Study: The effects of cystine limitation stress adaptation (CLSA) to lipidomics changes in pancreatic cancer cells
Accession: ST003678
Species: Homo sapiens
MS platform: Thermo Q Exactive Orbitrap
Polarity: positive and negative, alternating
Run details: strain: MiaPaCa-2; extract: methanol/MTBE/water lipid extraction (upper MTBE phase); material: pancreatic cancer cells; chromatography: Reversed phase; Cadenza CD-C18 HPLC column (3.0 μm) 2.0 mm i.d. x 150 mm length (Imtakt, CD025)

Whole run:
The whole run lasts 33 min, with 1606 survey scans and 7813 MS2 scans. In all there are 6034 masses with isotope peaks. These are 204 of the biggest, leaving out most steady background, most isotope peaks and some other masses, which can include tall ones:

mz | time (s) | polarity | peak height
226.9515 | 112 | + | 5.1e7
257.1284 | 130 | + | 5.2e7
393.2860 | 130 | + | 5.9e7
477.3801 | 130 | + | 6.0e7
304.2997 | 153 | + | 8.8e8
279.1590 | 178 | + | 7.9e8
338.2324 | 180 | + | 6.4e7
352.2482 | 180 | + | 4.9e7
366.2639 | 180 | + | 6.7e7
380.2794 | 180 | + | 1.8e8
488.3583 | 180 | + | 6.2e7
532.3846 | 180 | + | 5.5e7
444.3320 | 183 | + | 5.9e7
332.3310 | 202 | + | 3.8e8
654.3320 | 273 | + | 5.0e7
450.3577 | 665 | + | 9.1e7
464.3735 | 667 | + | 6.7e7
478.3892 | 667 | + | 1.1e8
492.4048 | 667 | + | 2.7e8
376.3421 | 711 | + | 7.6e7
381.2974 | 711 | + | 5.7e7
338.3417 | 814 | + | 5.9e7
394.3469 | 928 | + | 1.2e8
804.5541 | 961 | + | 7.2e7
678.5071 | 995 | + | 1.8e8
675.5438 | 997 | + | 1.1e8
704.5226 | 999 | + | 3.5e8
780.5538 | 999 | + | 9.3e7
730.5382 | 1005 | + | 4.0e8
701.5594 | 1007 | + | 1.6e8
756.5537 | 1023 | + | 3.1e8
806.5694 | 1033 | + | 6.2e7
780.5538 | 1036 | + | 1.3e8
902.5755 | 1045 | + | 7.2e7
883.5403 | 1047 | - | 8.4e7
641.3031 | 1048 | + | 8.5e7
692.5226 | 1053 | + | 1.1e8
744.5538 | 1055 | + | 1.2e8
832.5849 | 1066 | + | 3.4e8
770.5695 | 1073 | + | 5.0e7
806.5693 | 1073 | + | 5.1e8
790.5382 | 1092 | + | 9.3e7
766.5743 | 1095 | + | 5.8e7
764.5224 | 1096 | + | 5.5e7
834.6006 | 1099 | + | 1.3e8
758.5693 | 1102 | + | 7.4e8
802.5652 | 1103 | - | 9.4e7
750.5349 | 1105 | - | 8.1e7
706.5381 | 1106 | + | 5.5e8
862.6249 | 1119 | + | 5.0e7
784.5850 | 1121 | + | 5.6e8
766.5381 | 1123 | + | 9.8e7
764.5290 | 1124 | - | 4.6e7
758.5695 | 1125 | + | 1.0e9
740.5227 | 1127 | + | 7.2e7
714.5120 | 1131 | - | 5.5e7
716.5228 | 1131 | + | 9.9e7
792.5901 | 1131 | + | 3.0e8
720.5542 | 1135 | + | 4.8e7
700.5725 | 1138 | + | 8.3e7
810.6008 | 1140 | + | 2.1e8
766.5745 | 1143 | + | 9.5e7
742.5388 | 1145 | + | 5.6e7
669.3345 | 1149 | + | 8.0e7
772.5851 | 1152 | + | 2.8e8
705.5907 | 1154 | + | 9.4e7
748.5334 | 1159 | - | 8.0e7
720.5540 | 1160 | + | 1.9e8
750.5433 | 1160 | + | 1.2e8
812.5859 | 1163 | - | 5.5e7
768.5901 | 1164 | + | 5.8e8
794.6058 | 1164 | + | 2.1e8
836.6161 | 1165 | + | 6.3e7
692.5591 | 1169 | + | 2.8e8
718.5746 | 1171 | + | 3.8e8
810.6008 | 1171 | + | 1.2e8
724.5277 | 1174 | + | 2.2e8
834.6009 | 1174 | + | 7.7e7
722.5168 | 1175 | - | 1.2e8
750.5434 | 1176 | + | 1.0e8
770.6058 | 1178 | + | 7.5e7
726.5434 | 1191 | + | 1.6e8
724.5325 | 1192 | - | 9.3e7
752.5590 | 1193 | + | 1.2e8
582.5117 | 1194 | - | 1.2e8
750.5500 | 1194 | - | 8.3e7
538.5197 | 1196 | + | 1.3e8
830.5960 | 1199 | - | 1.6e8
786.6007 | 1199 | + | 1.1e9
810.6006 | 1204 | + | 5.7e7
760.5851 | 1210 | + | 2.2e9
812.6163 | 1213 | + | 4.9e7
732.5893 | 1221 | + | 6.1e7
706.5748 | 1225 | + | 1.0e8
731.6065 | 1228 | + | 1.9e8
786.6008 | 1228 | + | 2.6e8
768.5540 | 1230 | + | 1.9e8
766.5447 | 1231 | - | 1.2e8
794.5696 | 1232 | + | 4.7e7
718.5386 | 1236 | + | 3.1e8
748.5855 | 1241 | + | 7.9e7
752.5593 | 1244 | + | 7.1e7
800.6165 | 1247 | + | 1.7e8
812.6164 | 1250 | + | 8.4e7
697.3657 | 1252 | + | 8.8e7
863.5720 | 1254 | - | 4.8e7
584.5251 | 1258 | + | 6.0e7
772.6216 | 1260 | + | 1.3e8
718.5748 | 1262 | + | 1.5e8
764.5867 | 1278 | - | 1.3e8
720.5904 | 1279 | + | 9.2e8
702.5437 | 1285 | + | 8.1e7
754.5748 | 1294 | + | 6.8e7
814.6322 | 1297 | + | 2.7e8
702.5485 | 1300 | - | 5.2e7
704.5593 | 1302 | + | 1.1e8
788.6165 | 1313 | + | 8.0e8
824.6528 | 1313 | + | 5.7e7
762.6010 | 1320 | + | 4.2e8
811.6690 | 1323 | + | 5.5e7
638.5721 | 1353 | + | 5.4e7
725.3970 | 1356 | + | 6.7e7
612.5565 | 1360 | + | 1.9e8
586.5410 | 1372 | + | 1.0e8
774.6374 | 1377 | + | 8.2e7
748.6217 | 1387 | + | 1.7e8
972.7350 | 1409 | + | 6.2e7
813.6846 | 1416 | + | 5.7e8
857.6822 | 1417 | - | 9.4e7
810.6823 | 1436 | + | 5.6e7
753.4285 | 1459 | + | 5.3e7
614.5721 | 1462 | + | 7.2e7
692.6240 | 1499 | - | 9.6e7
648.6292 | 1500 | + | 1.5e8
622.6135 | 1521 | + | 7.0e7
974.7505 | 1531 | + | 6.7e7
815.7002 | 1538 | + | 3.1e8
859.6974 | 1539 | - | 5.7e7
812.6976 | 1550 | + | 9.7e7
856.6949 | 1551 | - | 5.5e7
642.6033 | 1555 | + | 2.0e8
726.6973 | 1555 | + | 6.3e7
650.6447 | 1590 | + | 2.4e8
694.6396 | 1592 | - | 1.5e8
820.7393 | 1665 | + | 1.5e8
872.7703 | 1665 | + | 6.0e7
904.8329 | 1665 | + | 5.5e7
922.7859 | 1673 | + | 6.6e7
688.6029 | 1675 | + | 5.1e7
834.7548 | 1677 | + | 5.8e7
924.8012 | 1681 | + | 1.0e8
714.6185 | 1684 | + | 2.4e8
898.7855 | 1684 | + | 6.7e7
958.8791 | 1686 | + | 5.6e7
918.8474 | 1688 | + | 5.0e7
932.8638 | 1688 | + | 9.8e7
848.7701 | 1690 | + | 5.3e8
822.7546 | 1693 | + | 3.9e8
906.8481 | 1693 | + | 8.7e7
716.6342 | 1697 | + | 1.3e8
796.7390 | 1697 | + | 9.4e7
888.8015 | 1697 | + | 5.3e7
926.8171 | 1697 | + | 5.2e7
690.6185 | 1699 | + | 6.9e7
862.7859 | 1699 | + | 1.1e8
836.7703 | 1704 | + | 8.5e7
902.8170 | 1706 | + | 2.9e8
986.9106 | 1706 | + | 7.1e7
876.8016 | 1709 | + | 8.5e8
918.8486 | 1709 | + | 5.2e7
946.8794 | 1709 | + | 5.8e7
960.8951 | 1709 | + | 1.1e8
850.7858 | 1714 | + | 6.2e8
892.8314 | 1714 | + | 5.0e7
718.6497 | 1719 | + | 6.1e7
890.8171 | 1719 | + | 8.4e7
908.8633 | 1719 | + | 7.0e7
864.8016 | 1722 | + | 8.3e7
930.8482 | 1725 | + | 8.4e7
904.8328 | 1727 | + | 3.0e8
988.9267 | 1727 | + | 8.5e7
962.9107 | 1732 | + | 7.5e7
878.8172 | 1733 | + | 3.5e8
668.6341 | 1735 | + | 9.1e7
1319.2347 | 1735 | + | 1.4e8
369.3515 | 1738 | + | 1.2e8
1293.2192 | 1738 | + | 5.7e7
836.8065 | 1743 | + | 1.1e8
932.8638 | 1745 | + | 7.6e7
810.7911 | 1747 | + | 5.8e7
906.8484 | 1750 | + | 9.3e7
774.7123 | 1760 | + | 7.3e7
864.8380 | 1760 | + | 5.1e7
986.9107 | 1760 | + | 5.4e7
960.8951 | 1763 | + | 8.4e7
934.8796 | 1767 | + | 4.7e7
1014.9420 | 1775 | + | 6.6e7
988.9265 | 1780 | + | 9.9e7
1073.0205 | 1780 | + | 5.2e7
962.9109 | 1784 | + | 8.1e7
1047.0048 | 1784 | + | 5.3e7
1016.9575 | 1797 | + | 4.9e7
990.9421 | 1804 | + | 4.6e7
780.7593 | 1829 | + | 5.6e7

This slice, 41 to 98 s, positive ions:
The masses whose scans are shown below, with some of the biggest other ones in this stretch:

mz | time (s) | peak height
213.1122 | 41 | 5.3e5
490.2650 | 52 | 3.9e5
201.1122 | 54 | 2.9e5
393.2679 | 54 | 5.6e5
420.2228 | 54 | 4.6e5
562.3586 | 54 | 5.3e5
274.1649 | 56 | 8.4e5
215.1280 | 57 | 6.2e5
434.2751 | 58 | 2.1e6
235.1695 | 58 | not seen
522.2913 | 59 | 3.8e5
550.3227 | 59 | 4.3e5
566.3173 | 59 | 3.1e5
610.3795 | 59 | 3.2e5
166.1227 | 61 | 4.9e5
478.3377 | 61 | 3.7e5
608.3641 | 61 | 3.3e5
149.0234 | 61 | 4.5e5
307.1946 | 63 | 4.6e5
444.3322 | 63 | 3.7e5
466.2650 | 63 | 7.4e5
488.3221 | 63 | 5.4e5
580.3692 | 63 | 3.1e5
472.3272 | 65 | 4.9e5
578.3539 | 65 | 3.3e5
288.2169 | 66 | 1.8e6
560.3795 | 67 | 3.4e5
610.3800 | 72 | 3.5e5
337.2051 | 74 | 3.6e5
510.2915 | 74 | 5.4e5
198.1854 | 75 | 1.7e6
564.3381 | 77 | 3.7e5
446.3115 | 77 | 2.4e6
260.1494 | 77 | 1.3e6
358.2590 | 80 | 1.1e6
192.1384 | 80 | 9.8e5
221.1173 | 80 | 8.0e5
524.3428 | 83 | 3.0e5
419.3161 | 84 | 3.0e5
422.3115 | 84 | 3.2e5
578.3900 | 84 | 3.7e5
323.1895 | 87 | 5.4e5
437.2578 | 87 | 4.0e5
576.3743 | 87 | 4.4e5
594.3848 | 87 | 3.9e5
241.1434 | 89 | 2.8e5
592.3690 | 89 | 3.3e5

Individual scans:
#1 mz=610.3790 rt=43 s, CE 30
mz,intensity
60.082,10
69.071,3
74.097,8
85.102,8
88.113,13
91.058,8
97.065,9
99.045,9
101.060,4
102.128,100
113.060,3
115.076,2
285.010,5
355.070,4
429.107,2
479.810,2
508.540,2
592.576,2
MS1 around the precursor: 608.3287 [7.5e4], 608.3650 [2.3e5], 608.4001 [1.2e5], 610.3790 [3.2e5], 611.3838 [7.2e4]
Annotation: Formula candidates: C29H56NO12+, score 0.61; C33H56NO7S+, score 0.18. Assuming C29H56NO12+: fragments: 285.010 C7H9O12+, 99.045 C5H7O2+, 97.065 C6H9O+, 85.102 C6H13+. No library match.

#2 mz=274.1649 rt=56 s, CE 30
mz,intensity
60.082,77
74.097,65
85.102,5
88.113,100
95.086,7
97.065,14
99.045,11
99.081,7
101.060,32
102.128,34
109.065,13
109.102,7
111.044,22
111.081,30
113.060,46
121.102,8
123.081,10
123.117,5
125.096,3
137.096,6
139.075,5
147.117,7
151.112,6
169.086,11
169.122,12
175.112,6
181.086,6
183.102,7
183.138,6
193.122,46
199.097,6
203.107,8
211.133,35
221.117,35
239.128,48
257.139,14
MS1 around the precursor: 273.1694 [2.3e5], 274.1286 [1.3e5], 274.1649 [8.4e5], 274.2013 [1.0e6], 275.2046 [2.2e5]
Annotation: The ion is C13H24NO5+.
Fragment ions: 257.139 C13H21O5+ loss of NH3; 239.128 C13H19O4+ loss of H2O + NH3; 221.117 C13H17O3+ loss of 2 H2O + NH3; 211.133 C12H19O3+ loss of CH5NO2; 203.107 C13H15O2+; 199.097 C10H15O4+ loss of C3H9NO; 193.122 C12H17O2+; 183.138 C11H19O2+ loss of C2H5NO3; 183.102 C10H15O3+ loss of C3H9NO2; 181.086 C10H13O3+; 175.112 C12H15O+; 169.122 C10H17O2+; 169.086 C9H13O3+; 151.112 C10H15O+; 147.117 C11H15+; 139.075 C8H11O2+; 137.096 C9H13O+; 123.117 C9H15+; 123.081 C8H11O+; 121.102 C9H13+; 113.060 C6H9O2+; 111.081 C7H11O+; 111.044 C6H7O2+; 109.102 C8H13+; 109.065 C7H9O+; 101.060 C5H9O2+; 99.081 C6H11O+; 99.045 C5H7O2+; 97.065 C6H9O+; 95.086 C7H11+; 85.102 C6H13+

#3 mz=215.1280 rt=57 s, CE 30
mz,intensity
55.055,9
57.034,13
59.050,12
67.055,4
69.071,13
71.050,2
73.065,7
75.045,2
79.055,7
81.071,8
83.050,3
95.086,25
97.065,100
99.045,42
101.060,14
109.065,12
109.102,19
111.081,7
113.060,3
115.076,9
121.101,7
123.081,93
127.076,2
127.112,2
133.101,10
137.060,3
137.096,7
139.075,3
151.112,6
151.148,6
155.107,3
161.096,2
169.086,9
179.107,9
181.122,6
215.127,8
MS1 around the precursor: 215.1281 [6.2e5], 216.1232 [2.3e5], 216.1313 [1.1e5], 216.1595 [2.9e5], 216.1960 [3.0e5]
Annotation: The ion is C11H19O4+.
Fragment ions: 215.127 C11H19O4+ (precursor); 179.107 C11H15O2+ loss of 2 H2O; 169.086 C9H13O3+ loss of C2H6O; 151.112 C10H15O+ loss of CH2O2 + H2O; 137.096 C9H13O+ loss of C2H6O3; 133.101 C10H13+; 123.081 C8H11O+ loss of C3H8O3; 121.101 C9H13+ loss of C2H6O4; 115.076 C6H11O2+; 111.081 C7H11O+; 109.102 C8H13+; 109.065 C7H9O+; 101.060 C5H9O2+; 99.045 C5H7O2+; 97.065 C6H9O+; 95.086 C7H11+; 81.071 C6H9+; 79.055 C6H7+; 73.065 C4H9O+; 69.071 C5H9+; 59.050 C3H7O+; 57.034 C3H5O+; 55.055 C4H7+

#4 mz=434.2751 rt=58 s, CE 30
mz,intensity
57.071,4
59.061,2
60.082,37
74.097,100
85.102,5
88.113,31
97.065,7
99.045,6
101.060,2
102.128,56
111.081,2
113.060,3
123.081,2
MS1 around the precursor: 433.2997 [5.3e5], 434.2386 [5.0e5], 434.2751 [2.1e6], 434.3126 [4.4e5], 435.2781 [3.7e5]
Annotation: Low-mass fragments fit 102.128 C6H16N+, 99.045 C5H7O2+, 97.065 C6H9O+, 88.113 C5H14N+, 74.097 C4H12N+. No formula scored well. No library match.

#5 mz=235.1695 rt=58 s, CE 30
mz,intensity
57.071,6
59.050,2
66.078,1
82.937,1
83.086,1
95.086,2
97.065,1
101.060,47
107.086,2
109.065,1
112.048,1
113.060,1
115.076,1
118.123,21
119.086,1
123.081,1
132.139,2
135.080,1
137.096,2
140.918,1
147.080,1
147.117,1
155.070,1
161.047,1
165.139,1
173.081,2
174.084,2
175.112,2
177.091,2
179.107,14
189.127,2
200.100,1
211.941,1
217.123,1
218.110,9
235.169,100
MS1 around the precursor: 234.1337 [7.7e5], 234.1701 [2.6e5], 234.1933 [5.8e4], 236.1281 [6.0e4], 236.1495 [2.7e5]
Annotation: C15H23O2+; most likely C15H22O2 as [M+H]+. No structure assigned.
Fragment ions: 235.169 C15H23O2+ (precursor); 179.107 C11H15O2+ loss of C4H8; 175.112 C12H15O+ loss of C3H8O; 137.096 C9H13O+ loss of C6H10O; 101.060 C5H9O2+; 59.050 C3H7O+; 57.071 C4H9+

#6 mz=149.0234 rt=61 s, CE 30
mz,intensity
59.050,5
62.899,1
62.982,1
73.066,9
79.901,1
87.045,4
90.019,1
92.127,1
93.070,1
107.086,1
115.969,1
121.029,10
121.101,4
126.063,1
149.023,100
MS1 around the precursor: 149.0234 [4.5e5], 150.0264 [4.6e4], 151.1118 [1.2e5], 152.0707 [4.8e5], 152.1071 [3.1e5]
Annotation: The ion is C8H5O3+. May be an in-source fragment.

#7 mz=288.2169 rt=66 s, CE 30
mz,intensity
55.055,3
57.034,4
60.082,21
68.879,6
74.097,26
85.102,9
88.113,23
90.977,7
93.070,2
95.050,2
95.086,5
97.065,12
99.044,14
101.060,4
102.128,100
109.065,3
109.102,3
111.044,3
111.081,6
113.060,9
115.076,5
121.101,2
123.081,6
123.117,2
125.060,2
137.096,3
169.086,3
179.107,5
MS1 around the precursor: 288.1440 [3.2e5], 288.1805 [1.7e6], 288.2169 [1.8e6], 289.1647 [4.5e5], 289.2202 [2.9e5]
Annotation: The ion is C15H30NO4+.
Fragment ions: 123.081 C8H11O+; 115.076 C6H11O2+; 113.060 C6H9O2+; 111.081 C7H11O+; 101.060 C5H9O2+; 99.044 C5H7O2+; 97.065 C6H9O+; 95.086 C7H11+; 85.102 C6H13+

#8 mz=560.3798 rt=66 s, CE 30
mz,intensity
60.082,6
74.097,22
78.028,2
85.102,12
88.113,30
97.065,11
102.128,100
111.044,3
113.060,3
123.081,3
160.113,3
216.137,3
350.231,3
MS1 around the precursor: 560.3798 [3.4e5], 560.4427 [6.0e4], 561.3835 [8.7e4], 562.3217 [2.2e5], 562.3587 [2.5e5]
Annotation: Formula candidates: C29H54NO9+, score 0.86. Assuming C29H54NO9+: peaks explained: 102.128 C6H16N+, 97.065 C6H9O+, 88.113 C5H14N+, 85.102 C6H13+, 74.097 C4H12N+, 60.082 C3H10N+. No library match.

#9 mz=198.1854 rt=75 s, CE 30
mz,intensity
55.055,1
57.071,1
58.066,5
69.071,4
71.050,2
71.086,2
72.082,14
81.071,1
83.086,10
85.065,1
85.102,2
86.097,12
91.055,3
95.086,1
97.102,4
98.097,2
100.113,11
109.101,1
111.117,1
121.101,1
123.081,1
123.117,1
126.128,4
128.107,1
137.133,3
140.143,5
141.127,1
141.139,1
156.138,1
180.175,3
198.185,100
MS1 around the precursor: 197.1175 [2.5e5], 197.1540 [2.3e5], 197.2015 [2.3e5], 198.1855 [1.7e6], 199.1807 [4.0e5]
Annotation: C12H24NO+; most likely C12H23NO as [M+H]+. No structure assigned.
Fragment ions: 198.185 C12H24NO+ (precursor); 180.175 C12H22N+ loss of H2O; 156.138 C9H18NO+ loss of C3H6; 141.127 C9H17O+ loss of C3H7N; 140.143 C9H18N+ loss of C3H6O; 137.133 C10H17+ loss of C2H7NO; 128.107 C7H14NO+ loss of C5H10; 126.128 C8H16N+ loss of C4H8O; 123.117 C9H15+ loss of C3H9NO; 121.101 C9H13+; 111.117 C8H15+ loss of C4H9NO; 109.101 C8H13+ loss of C4H11NO; 100.113 C6H14N+ loss of C6H10O; 98.097 C6H12N+; 97.102 C7H13+; 95.086 C7H11+; 91.055 C7H7+; 86.097 C5H12N+; 85.102 C6H13+; 85.065 C5H9O+; 83.086 C6H11+; 81.071 C6H9+; 72.082 C4H10N+; 71.086 C5H11+; 71.050 C4H7O+; 69.071 C5H9+; 58.066 C3H8N+; 57.071 C4H9+; 55.055 C4H7+

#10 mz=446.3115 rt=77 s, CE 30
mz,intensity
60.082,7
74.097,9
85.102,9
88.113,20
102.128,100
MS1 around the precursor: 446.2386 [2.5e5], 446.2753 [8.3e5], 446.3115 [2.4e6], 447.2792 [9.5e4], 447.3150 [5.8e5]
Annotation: Precursor ion composition C23H44NO7+; no structure assigned.
Fragment ions: 102.128 C6H16N+; 88.113 C5H14N+; 85.102 C6H13+; 74.097 C4H12N+; 60.082 C3H10N+

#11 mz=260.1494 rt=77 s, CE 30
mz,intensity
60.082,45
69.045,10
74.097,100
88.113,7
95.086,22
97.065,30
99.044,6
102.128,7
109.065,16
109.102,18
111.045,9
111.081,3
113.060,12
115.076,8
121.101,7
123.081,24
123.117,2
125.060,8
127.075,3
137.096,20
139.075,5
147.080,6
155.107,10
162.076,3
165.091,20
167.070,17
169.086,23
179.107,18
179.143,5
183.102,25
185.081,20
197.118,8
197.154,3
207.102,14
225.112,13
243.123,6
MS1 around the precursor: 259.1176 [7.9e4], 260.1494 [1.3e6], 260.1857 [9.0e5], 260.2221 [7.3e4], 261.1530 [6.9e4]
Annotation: The ion is C12H22NO5+.
Fragment ions: 243.123 C12H19O5+ loss of NH3; 225.112 C12H17O4+ loss of H2O + NH3; 207.102 C12H15O3+ loss of 2 H2O + NH3; 197.118 C11H17O3+ loss of CH5NO2; 185.081 C9H13O4+ loss of C3H9NO; 183.102 C10H15O3+ loss of C2H7NO2; 179.107 C11H15O2+; 169.086 C9H13O3+ loss of C3H9NO2; 167.070 C9H11O3+; 165.091 C10H13O2+; 155.107 C9H15O2+; 147.080 C10H11O+; 139.075 C8H11O2+; 137.096 C9H13O+; 125.060 C7H9O2+; 123.081 C8H11O+; 121.101 C9H13+; 115.076 C6H11O2+; 113.060 C6H9O2+; 111.045 C6H7O2+; 109.102 C8H13+; 109.065 C7H9O+; 99.044 C5H7O2+; 97.065 C6H9O+; 95.086 C7H11+

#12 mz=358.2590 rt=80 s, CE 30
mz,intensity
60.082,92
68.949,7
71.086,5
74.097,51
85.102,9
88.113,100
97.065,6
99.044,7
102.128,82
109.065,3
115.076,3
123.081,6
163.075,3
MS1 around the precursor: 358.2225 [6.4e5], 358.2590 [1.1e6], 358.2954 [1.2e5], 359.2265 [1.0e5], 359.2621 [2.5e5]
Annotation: Ion formula probably C19H36NO5+.
Fragment ions: 123.081 C8H11O+; 102.128 C6H16N+; 99.044 C5H7O2+; 97.065 C6H9O+; 88.113 C5H14N+; 85.102 C6H13+; 74.097 C4H12N+; 71.086 C5H11+; 60.082 C3H10N+

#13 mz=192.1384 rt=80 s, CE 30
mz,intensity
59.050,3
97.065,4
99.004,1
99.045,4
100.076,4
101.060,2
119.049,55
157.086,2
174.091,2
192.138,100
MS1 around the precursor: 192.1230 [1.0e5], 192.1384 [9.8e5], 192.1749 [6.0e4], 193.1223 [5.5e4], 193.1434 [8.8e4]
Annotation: The ion is C12H18NO+. Class: Benzene and substituted derivatives.
Fragment ions: 192.138 C12H18NO+ (precursor); 119.049 C8H7O+ loss of C4H11N; 100.076 C5H10NO+ loss of C7H8; 97.065 C6H9O+ loss of C6H9N; 59.050 C3H7O+

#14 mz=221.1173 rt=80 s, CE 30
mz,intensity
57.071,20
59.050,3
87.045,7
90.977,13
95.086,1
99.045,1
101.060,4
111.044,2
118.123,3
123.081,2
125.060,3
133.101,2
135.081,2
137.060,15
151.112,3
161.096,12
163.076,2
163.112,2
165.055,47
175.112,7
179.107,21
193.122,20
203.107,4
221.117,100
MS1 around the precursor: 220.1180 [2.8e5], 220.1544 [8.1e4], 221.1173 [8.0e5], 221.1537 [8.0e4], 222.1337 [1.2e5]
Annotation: The ion is C13H17O3+.
Fragment ions: 221.117 C13H17O3+ (precursor); 203.107 C13H15O2+ loss of H2O; 193.122 C12H17O2+ loss of CO; 179.107 C11H15O2+ loss of C2H2O; 175.112 C12H15O+ loss of CH2O2; 165.055 C9H9O3+ loss of C4H8; 163.112 C11H15O+ loss of C2H2O2; 161.096 C11H13O+ loss of C2H4O2; 151.112 C10H15O+ loss of C3H2O2; 137.060 C8H9O2+ loss of C5H8O; 125.060 C7H9O2+ loss of C6H8O; 123.081 C8H11O+ loss of C5H6O2; 101.060 C5H9O2+; 87.045 C4H7O2+; 59.050 C3H7O+; 57.071 C4H9+

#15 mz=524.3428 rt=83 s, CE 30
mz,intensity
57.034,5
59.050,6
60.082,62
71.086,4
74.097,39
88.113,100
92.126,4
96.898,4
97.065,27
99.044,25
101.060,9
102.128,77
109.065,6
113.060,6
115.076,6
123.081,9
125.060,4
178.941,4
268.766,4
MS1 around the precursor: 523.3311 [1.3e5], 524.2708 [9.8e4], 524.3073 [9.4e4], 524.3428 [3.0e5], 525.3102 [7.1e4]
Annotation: Low-mass fragments fit 123.081 C8H11O+, 115.076 C6H11O2+, 113.060 C6H9O2+, 109.065 C7H9O+, 102.128 C6H16N+, 101.060 C5H9O2+, 99.044 C5H7O2+, 97.065 C6H9O+, 88.113 C5H14N+, 74.097 C4H12N+. No formula scored well. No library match.

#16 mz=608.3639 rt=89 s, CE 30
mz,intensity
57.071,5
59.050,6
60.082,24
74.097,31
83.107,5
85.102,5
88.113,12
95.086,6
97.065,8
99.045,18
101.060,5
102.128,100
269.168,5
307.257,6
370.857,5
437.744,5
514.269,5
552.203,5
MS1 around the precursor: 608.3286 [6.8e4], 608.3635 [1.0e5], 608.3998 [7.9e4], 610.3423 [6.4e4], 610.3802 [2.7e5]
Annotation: Low-mass fragments fit 102.128 C6H16N+, 101.060 C5H9O2+, 99.045 C5H7O2+, 97.065 C6H9O+, 95.086 C7H11+, 88.113 C5H14N+, 85.102 C6H13+, 74.097 C4H12N+. No formula scored well. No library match. The spectrum may be mixed.

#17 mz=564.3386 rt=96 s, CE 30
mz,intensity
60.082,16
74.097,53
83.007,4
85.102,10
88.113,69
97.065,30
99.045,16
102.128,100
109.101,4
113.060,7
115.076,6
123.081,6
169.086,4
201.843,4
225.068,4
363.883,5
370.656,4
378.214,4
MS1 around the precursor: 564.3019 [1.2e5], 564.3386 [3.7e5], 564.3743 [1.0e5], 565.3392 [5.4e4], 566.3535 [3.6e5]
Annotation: Formula candidates: C27H50NO11+, score 0.83. Assuming C27H50NO11+: fragment formulas: 378.214 C17H32NO8+, 169.086 C9H13O3+, 123.081 C8H11O+, 115.076 C6H11O2+, 113.060 C6H9O2+, 99.045 C5H7O2+, 97.065 C6H9O+, 85.102 C6H13+. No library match.

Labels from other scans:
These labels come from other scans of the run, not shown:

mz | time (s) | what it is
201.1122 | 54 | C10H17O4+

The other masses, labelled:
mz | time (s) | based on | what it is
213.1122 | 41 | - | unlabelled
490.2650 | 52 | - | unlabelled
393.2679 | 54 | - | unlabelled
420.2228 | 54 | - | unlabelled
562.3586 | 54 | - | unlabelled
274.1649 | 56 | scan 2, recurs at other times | C13H24NO5+ (perhaps background, or a peak's tail)
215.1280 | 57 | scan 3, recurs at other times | C11H19O4+ (perhaps background, or a peak's tail)
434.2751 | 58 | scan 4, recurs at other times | unlabelled (perhaps background, or a peak's tail)
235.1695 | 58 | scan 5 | probably C15H22O2 [M+H]+ (not in the survey scan, so doubtful)
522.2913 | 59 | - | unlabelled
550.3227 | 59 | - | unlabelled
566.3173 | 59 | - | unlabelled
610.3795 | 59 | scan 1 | unlabelled
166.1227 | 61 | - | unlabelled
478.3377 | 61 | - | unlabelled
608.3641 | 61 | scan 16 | unlabelled
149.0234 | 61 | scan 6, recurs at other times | probably C8H5O3+ (perhaps background, or a peak's tail)
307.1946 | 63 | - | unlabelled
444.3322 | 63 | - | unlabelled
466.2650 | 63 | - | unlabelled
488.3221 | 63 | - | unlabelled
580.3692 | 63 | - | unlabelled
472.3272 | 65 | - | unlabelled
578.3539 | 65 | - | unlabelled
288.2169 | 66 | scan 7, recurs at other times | C15H30NO4+ (perhaps background, or a peak's tail)
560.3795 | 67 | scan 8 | unlabelled
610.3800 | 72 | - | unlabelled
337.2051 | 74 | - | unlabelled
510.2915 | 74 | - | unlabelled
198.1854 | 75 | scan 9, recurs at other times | probably C12H23NO [M+H]+ (perhaps background, or a peak's tail)
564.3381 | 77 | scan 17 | unlabelled
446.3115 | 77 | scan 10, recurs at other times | C23H44NO7+ (perhaps background, or a peak's tail)
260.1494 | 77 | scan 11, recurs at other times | C12H22NO5+ (perhaps background, or a peak's tail)
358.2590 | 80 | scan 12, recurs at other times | tentatively C19H36NO5+ (perhaps background, or a peak's tail)
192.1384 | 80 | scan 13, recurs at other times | C12H18NO+ (perhaps background, or a peak's tail)
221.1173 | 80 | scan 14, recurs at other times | C13H17O3+ (perhaps background, or a peak's tail)
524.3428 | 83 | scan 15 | unlabelled
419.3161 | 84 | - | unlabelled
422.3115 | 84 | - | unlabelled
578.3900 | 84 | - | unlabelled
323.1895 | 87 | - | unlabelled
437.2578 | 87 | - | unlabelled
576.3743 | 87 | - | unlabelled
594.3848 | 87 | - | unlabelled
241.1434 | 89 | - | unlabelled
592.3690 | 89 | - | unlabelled